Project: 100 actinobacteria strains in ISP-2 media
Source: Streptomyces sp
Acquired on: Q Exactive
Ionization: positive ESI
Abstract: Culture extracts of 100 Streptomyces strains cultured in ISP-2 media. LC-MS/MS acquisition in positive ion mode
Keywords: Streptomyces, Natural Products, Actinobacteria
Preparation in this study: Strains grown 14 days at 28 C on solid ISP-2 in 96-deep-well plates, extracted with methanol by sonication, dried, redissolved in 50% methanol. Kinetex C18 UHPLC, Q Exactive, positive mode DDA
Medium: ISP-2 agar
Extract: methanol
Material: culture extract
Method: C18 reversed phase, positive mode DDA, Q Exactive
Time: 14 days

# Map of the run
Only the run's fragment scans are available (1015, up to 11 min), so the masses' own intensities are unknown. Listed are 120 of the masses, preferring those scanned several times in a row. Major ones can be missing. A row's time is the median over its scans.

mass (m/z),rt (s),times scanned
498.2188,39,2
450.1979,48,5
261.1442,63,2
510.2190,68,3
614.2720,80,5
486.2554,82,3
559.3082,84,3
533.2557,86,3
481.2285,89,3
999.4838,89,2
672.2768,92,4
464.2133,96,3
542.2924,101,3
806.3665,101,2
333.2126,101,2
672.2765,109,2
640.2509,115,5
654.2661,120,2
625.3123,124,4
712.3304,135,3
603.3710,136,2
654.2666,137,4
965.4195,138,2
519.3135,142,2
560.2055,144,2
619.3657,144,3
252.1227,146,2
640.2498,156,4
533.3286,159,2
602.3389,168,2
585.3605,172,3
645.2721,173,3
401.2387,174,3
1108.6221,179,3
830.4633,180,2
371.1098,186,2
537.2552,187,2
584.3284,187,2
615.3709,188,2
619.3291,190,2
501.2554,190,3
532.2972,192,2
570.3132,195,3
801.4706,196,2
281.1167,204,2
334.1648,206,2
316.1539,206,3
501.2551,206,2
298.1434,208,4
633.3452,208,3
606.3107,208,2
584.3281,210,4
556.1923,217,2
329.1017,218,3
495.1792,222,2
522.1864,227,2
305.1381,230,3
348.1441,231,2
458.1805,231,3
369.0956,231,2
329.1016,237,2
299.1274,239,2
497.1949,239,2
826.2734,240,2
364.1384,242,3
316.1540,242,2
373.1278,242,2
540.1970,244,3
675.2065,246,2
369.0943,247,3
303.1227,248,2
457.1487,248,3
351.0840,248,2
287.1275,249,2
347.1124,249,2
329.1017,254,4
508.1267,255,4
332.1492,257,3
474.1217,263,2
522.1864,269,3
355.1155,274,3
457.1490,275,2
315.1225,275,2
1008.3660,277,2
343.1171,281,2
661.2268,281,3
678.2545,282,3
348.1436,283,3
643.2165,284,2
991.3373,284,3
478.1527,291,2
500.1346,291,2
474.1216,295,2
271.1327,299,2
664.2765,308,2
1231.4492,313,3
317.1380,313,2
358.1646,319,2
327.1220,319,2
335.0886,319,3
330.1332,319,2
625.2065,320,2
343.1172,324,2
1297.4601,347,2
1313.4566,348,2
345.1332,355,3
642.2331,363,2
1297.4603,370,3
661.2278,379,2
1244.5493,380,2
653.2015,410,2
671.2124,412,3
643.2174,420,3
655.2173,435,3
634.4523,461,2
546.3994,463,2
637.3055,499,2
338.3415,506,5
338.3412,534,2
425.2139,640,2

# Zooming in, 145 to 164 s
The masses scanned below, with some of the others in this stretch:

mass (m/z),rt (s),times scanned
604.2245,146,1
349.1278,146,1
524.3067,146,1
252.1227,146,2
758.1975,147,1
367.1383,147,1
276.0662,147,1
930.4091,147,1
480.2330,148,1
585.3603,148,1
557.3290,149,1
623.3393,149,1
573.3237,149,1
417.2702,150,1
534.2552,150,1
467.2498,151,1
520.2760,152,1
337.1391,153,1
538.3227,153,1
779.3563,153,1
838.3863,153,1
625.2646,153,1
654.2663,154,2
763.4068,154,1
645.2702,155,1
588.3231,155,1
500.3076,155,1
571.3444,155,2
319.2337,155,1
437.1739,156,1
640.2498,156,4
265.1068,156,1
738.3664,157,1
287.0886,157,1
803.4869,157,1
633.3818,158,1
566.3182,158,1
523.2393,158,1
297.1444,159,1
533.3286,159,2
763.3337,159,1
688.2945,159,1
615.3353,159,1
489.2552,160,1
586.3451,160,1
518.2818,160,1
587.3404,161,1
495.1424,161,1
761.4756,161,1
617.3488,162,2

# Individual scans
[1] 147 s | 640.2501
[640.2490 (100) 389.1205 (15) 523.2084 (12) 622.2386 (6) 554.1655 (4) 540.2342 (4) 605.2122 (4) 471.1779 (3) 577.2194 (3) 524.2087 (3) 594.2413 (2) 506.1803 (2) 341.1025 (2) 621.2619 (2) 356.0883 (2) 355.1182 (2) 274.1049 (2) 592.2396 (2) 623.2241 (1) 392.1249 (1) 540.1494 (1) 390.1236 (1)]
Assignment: Precursor loses H2O to 622.2386, H2O + NH3 to 605.2122. Tentative formulas, best first: C33H42N3O6S2+, score 0.18. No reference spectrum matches.

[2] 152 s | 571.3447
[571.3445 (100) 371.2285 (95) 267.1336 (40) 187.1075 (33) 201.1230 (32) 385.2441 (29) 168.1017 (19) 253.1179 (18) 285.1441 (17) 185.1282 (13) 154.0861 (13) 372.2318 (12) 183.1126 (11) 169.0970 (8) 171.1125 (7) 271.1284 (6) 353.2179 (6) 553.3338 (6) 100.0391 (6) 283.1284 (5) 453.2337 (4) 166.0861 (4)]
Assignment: Ion C26H47N6O8+, likely [M+H]+ of C26H46N6O8; structure open. Class: Macrolactams.
Peaks:
  571.3445 C26H47N6O8+ (precursor)
  553.3338 C26H45N6O7+
  453.2337 C21H33N4O7+
  385.2441 C18H33N4O5+
  371.2285 C17H31N4O5+
  285.1441 C13H21N2O5+
  283.1284 C13H19N2O5+
  271.1284 C12H19N2O5+
  267.1336 C13H19N2O4+
  253.1179 C12H17N2O4+
  201.1230 C9H17N2O3+
  187.1075 C8H15N2O3+
  185.1282 C9H17N2O2+
  183.1126 C9H15N2O2+
  171.1125 C8H15N2O2+
  169.0970 C8H13N2O2+
  168.1017 C9H14NO2+
  166.0861 C9H12NO2+
  154.0861 C8H12NO2+
  100.0391 C4H6NO2+

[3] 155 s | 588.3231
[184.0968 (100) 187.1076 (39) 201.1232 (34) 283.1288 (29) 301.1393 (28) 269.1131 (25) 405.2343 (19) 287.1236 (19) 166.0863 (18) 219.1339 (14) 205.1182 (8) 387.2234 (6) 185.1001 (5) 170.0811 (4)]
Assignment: Ion C26H46N5O10+, likely [M+H]+ of C26H45N5O10; structure open. A better scan would help confirm this.
Peaks:
  405.2343 C17H33N4O7+
  301.1393 C13H21N2O6+
  287.1236 C12H19N2O6+
  283.1288 C13H19N2O5+
  269.1131 C12H17N2O5+
  219.1339 C9H19N2O4+
  205.1182 C8H17N2O4+
  201.1232 C9H17N2O3+
  187.1076 C8H15N2O3+
  184.0968 C9H14NO3+
  170.0811 C8H12NO3+
  166.0863 C9H12NO2+

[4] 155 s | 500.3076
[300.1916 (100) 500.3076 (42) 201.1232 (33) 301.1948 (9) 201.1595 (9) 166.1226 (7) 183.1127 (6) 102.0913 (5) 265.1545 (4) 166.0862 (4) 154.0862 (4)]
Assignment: Ion C23H42N5O7+, likely [M+H]+ of C23H41N5O7; structure open. Class: Macrolactams.
Peaks:
  500.3076 C23H42N5O7+ (precursor)
  300.1916 C14H26N3O4+
  265.1545 C14H21N2O3+
  201.1595 C10H21N2O2+
  201.1232 C9H17N2O3+
  183.1127 C9H15N2O2+
  166.1226 C10H16NO+
  166.0862 C9H12NO2+
  154.0862 C8H12NO2+
  102.0913 C5H12NO+

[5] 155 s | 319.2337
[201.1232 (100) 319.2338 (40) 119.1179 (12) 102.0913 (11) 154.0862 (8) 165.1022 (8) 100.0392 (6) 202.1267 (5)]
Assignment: Composition C14H31N4O4+; not identified further. Possibly formed in the source.
Peaks:
  319.2338 C14H31N4O4+ (precursor)
  201.1232 C9H17N2O3+
  165.1022 C9H13N2O+
  154.0862 C8H12NO2+
  119.1179 C5H15N2O+
  102.0913 C5H12NO+
  100.0392 C4H6NO2+

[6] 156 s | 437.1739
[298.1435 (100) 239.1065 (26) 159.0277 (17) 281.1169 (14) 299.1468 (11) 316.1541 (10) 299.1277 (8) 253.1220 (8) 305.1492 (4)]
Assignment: Ion formula probably C21H29N2O6S+.
Peaks:
  316.1541 C18H22NO4+
  305.1492 C16H21N2O4+
  298.1435 C18H20NO3+
  159.0277 C6H7O5+

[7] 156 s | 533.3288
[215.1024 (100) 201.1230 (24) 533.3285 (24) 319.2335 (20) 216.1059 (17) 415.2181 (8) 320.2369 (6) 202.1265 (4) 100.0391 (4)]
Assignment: Ion C23H45N6O8+, likely [M+H]+ of C23H44N6O8; structure open.
Peaks:
  533.3285 C23H45N6O8+ (precursor)
  415.2181 C18H31N4O7+
  319.2335 C14H31N4O4+
  215.1024 C9H15N2O4+
  201.1230 C9H17N2O3+
  100.0391 C4H6NO2+

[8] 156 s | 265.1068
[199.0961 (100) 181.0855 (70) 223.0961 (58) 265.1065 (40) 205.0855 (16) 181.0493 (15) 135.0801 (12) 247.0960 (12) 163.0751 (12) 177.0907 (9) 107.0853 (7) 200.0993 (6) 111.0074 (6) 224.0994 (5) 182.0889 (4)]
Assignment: Composition C14H17O5+; not identified further.
Peaks:
  265.1065 C14H17O5+ (precursor)
  247.0960 C14H15O4+
  223.0961 C12H15O4+
  205.0855 C12H13O3+
  199.0961 C10H15O4+
  181.0855 C10H13O3+
  181.0493 C9H9O4+
  177.0907 C11H13O2+
  163.0751 C10H11O2+
  135.0801 C9H11O+
  111.0074 C5H3O3+
  107.0853 C8H11+

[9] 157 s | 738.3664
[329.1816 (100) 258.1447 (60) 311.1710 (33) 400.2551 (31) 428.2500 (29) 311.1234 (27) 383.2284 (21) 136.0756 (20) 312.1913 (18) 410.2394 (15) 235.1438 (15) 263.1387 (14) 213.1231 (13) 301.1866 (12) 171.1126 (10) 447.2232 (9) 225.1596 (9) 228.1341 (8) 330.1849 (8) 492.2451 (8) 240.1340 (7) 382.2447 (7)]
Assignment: Ion formula probably C33H52N7O12+.
Peaks:
  312.1913 C15H26N3O4+
  301.1866 C13H25N4O4+
  263.1387 C14H19N2O3+
  258.1447 C11H20N3O4+
  240.1340 C11H18N3O3+
  235.1438 C13H19N2O2+
  228.1341 C10H18N3O3+
  225.1596 C12H21N2O2+
  213.1231 C10H17N2O3+
  171.1126 C8H15N2O2+
  136.0756 C8H10NO+

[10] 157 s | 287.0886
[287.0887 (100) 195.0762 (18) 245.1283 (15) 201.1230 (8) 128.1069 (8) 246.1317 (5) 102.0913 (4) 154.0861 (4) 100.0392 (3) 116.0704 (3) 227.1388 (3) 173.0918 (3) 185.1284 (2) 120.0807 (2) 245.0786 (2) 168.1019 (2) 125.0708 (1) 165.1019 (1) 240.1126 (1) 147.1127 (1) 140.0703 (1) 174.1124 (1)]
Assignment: Precursor loses C2H2O to 245.0786. Low-mass fragments fit 173.0918 C7H13N2O3+, 165.1019 C9H13N2O+, 154.0861 C8H12NO2+, 147.1127 C6H15N2O2+, 140.0703 C7H10NO2+, 128.1069 C7H14NO+, 125.0708 C6H9N2O+, 120.0807 C8H10N+, 116.0704 C5H10NO2+, 102.0913 C5H12NO+, 100.0392 C4H6NO2+. No confident formula. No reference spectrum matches.

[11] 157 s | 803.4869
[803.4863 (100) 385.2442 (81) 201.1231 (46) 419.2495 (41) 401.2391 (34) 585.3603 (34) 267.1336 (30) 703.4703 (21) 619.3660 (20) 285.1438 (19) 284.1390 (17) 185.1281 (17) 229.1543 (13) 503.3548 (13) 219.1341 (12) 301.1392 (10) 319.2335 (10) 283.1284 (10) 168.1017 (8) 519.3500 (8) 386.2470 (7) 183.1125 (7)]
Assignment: No confident formula. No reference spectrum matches.

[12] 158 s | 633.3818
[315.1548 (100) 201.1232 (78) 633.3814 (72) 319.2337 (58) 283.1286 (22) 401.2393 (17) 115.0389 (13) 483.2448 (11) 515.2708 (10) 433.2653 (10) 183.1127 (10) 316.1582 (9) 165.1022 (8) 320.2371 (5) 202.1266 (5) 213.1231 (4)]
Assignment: Ion C28H53N6O10+, likely [M+H]+ of C28H52N6O10; structure open. Class: Fatty Acyls.
Peaks:
  633.3814 C28H53N6O10+ (precursor)
  515.2708 C23H39N4O9+
  483.2448 C24H37NO9+•
  433.2653 C19H37N4O7+
  319.2337 C14H31N4O4+
  283.1286 C13H19N2O5+
  213.1231 C10H17N2O3+
  201.1232 C9H17N2O3+
  183.1127 C9H15N2O2+
  165.1022 C9H13N2O+
  115.0389 C5H7O3+

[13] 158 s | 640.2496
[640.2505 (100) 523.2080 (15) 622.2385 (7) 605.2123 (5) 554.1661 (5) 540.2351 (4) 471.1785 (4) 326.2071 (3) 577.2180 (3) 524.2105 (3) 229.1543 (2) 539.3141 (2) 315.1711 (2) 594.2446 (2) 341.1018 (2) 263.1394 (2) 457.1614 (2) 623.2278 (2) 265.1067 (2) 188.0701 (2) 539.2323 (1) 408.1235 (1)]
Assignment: Precursor loses H2O to 622.2385, H2O + NH3 to 605.2123, CH2O2 to 594.2446. Tentative formulas, best first: C32H38N3O11+, score 0.42; C33H42N3O6S2+, score 0.24. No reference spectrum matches.

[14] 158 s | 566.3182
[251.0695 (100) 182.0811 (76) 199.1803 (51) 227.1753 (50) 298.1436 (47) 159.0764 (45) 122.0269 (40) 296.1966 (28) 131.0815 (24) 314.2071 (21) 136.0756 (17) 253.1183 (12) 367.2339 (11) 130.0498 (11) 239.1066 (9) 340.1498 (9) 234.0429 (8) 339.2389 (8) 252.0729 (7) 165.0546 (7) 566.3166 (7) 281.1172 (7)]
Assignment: Ion formula probably C27H44N5O8+.
Peaks:
  566.3166 C27H44N5O8+ (precursor)
  340.1498 C15H22N3O6+
  314.2071 C15H28N3O4+
  298.1436 C18H20NO3+
  296.1966 C15H26N3O3+
  281.1172 C18H17O3+
  253.1183 C12H17N2O4+
  251.0695 C16H11O3+
  239.1066 C16H15O2+
  227.1753 C12H23N2O2+
  199.1803 C11H23N2O+
  182.0811 C9H12NO3+
  165.0546 C9H9O3+
  159.0764 C6H11N2O3+
  136.0756 C8H10NO+
  131.0815 C5H11N2O2+
  130.0498 C5H8NO3+

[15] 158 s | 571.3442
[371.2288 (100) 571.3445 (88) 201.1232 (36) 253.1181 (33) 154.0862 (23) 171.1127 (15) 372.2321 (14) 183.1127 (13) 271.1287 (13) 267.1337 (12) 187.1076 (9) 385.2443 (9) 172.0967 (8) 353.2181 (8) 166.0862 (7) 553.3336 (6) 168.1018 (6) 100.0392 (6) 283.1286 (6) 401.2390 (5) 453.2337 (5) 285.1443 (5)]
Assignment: Composition C26H47N6O8+; not identified further. Class: Macrolactams.
Peaks:
  571.3445 C26H47N6O8+ (precursor)
  553.3336 C26H45N6O7+
  453.2337 C21H33N4O7+
  401.2390 C18H33N4O6+
  385.2443 C18H33N4O5+
  371.2288 C17H31N4O5+
  285.1443 C13H21N2O5+
  283.1286 C13H19N2O5+
  271.1287 C12H19N2O5+
  267.1337 C13H19N2O4+
  253.1181 C12H17N2O4+
  201.1232 C9H17N2O3+
  187.1076 C8H15N2O3+
  183.1127 C9H15N2O2+
  172.0967 C8H14NO3+
  171.1127 C8H15N2O2+
  168.1018 C9H14NO2+
  166.0862 C9H12NO2+
  154.0862 C8H12NO2+
  100.0392 C4H6NO2+

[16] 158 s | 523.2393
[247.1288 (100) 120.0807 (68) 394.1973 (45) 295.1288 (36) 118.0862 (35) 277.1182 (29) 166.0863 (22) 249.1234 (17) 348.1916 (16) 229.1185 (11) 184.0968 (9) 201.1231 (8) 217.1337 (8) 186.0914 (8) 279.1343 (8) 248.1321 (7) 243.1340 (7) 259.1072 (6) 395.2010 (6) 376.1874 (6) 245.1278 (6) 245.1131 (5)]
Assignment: Ion C24H35N4O9+, likely [M+H]+ of C24H34N4O9; structure open.
Peaks:
  394.1973 C19H28N3O6+
  376.1874 C19H26N3O5+
  348.1916 C18H26N3O4+
  295.1288 C14H19N2O5+
  279.1343 C14H19N2O4+
  277.1182 C14H17N2O4+
  259.1072 C14H15N2O3+
  249.1234 C13H17N2O3+
  247.1288 C10H19N2O5+
  245.1278 C14H17N2O2+
  245.1131 C10H17N2O5+
  243.1340 C11H19N2O4+
  229.1185 C10H17N2O4+
  217.1337 C13H17N2O+
  201.1231 C9H17N2O3+
  186.0914 C12H12NO+
  184.0968 C9H14NO3+
  166.0863 C9H12NO2+
  120.0807 C8H10N+
  118.0862 C5H12NO2+

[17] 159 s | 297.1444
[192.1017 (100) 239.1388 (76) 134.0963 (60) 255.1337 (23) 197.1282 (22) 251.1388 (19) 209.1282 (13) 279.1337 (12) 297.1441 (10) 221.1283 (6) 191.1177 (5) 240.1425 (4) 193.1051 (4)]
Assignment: Ion C14H21N2O5+, likely [M+H]+ of C14H20N2O5; structure open. Class: Carboxylic acids and derivatives.
Candidates for C14H20N2O5 [M+H]+, with the chance of each:
  CC(=O)NC(CCCCn1cccc1C(=O)CO)C(=O)O (in silico) 0.11
  CC(=O)NC(CCCCn1c(C=O)ccc1CO)C(=O)O (in silico) 0.03
  none of these 0.86
Peaks:
  297.1441 C14H21N2O5+ (precursor)
  279.1337 C14H19N2O4+
  255.1337 C12H19N2O4+
  251.1388 C13H19N2O3+
  239.1388 C12H19N2O3+
  221.1283 C12H17N2O2+
  209.1282 C11H17N2O2+
  197.1282 C10H17N2O2+
  192.1017 C11H14NO2+
  191.1177 C11H15N2O+
  134.0963 C9H12N+

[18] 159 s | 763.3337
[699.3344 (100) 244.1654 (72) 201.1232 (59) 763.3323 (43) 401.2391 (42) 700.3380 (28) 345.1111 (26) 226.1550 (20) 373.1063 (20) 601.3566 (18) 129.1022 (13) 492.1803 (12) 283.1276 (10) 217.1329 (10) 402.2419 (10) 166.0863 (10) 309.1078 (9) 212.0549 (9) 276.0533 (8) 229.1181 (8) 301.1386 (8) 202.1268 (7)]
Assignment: Low-mass fragments fit 129.1022 C6H13N2O+. No confident formula. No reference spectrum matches.

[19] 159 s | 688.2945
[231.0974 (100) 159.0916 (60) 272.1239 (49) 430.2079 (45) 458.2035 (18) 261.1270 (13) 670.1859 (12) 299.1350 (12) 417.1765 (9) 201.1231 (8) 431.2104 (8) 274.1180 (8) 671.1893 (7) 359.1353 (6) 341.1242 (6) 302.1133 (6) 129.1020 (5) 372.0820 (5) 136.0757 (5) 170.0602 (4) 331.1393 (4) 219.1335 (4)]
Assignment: Low-mass fragments fit 159.0916 C10H11N2+, 129.1020 C6H13N2O+. Commonly read as 159.0916 (tryptophan immonium), though other structures fit. No confident formula. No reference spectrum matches.

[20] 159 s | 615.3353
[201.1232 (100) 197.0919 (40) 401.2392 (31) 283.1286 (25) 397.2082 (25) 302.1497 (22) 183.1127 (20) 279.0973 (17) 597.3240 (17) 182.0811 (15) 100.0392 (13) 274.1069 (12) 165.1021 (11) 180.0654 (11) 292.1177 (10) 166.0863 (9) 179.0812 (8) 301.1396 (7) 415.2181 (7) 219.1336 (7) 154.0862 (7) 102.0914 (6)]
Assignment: Ion C27H47N6O10+, likely [M+H]+ of C27H46N6O10; structure open. Class: Macrolactams.
Peaks:
  597.3240 C27H45N6O9+
  415.2181 C18H31N4O7+
  302.1497 C16H20N3O3+
  292.1177 C15H18NO5+
  283.1286 C13H19N2O5+
  279.0973 C13H15N2O5+
  274.1069 C15H16NO4+
  219.1336 C9H19N2O4+
  201.1232 C9H17N2O3+
  197.0919 C9H13N2O3+
  183.1127 C9H15N2O2+
  182.0811 C9H12NO3+
  180.0654 C9H10NO3+
  179.0812 C9H11N2O2+
  166.0863 C9H12NO2+
  165.1021 C9H13N2O+
  154.0862 C8H12NO2+
  102.0914 C5H12NO+
  100.0392 C4H6NO2+

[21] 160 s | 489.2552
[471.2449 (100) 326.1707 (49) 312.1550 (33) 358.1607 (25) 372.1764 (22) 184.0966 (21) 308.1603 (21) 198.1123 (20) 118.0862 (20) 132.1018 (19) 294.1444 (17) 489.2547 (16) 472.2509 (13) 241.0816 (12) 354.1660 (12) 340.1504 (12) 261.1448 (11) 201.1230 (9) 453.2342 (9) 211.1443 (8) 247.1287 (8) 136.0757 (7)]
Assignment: Ion C21H37N4O9+, likely [M+H]+ of C21H36N4O9; structure open. A better scan would help confirm this.
Peaks:
  489.2547 C21H37N4O9+ (precursor)
  471.2449 C21H35N4O8+
  453.2342 C21H33N4O7+
  372.1764 C16H26N3O7+
  358.1607 C15H24N3O7+
  354.1660 C16H24N3O6+
  340.1504 C15H22N3O6+
  326.1707 C15H24N3O5+
  312.1550 C14H22N3O5+
  308.1603 C15H22N3O4+
  294.1444 C14H20N3O4+
  261.1448 C11H21N2O5+
  247.1287 C10H19N2O5+
  241.0816 C10H13N2O5+
  211.1443 C11H19N2O2+
  201.1230 C9H17N2O3+
  198.1123 C10H16NO3+
  184.0966 C9H14NO3+
  136.0757 C8H10NO+
  132.1018 C6H14NO2+
  118.0862 C5H12NO2+

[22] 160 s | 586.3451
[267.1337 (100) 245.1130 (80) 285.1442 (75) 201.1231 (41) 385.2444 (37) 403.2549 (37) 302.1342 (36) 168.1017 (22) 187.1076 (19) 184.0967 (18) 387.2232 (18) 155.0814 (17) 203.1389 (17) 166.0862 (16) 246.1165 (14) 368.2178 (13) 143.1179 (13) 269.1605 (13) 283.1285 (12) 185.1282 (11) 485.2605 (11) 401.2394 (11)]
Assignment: Low-mass fragments fit 155.0814 C7H11N2O2+, 143.1179 C7H15N2O+. Tentative formulas, best first: C27H48N5O9+, score 0.17. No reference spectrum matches.

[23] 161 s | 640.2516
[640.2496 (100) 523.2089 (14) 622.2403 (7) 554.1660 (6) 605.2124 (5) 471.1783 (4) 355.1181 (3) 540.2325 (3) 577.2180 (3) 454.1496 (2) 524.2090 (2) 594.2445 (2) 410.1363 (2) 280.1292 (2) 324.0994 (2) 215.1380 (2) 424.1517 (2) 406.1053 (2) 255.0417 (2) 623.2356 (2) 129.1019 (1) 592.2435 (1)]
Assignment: Level 4: C30H34FN7O8 | [M+H]+.
Peaks:
  640.2496 C30H35FN7O8+ (precursor)
  622.2403 C30H33FN7O7+
  605.2124 C30H30FN6O7+
  594.2445 C29H33FN7O6+
  577.2180 C29H30FN6O6+
  554.1660 C26H25FN5O8+
  215.1380 C10H19N2O3+
  129.1019 C6H13N2O+

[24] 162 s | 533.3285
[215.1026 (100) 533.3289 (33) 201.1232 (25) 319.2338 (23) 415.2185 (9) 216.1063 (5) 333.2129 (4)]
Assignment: Ion C23H45N6O8+, likely [M+H]+ of C23H44N6O8; structure open. Class: Fatty Acyls.
Peaks:
  533.3289 C23H45N6O8+ (precursor)
  415.2185 C18H31N4O7+
  333.2129 C14H29N4O5+
  319.2338 C14H31N4O4+
  215.1026 C9H15N2O4+
  201.1232 C9H17N2O3+

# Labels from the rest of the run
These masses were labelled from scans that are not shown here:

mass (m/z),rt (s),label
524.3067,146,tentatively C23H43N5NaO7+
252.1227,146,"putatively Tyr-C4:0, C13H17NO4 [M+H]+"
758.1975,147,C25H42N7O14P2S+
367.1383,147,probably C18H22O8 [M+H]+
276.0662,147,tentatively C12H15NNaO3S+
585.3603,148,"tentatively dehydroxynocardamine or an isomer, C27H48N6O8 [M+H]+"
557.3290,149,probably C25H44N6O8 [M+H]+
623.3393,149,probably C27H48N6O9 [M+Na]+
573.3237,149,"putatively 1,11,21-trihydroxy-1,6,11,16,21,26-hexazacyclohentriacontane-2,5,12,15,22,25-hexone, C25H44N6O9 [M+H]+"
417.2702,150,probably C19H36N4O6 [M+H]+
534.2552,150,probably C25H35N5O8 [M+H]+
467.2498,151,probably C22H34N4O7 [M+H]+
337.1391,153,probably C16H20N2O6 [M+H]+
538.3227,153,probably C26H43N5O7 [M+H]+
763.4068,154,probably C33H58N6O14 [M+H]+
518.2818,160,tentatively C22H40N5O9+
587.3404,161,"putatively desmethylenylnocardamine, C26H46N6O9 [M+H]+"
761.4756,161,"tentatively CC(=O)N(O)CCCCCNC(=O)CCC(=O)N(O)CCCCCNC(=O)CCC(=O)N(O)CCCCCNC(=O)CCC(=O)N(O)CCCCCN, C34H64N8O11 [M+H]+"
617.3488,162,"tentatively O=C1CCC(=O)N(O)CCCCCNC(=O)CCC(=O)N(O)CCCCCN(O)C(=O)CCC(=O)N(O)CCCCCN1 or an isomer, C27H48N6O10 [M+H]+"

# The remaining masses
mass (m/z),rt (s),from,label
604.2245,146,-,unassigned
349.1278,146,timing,probably [M+H-H2O]+ of the molecule that gives 367.1383 (C18H22O8)
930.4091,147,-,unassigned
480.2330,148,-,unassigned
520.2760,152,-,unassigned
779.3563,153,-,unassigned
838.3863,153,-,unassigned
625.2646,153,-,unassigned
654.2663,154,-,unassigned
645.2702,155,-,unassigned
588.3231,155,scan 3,probably C26H45N5O10 [M+H]+
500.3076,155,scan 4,probably C23H41N5O7 [M+H]+
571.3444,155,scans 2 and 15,probably C26H46N6O8 [M+H]+
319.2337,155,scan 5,probably C14H31N4O4+
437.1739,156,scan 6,tentatively C21H29N2O6S+
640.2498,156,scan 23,probably C30H34FN7O8 [M+H]+
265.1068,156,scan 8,C14H17O5+
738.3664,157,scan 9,tentatively C33H52N7O12+
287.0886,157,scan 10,unassigned
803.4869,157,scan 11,unassigned
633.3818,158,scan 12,probably C28H52N6O10 [M+H]+
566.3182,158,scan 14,tentatively C27H44N5O8+
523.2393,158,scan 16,probably C24H34N4O9 [M+H]+
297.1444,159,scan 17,probably C14H20N2O5 [M+H]+
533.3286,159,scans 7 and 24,probably C23H44N6O8 [M+H]+
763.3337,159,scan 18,unassigned
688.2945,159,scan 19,unassigned
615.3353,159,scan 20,probably C27H46N6O10 [M+H]+
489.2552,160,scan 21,probably C21H36N4O9 [M+H]+
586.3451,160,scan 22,unassigned
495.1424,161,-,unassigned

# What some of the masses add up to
- At 147 s, 2 masses probably come from one molecule, C18H22O8: 367.1383 [M+H]+ and 349.1278 [M+H-H2O]+.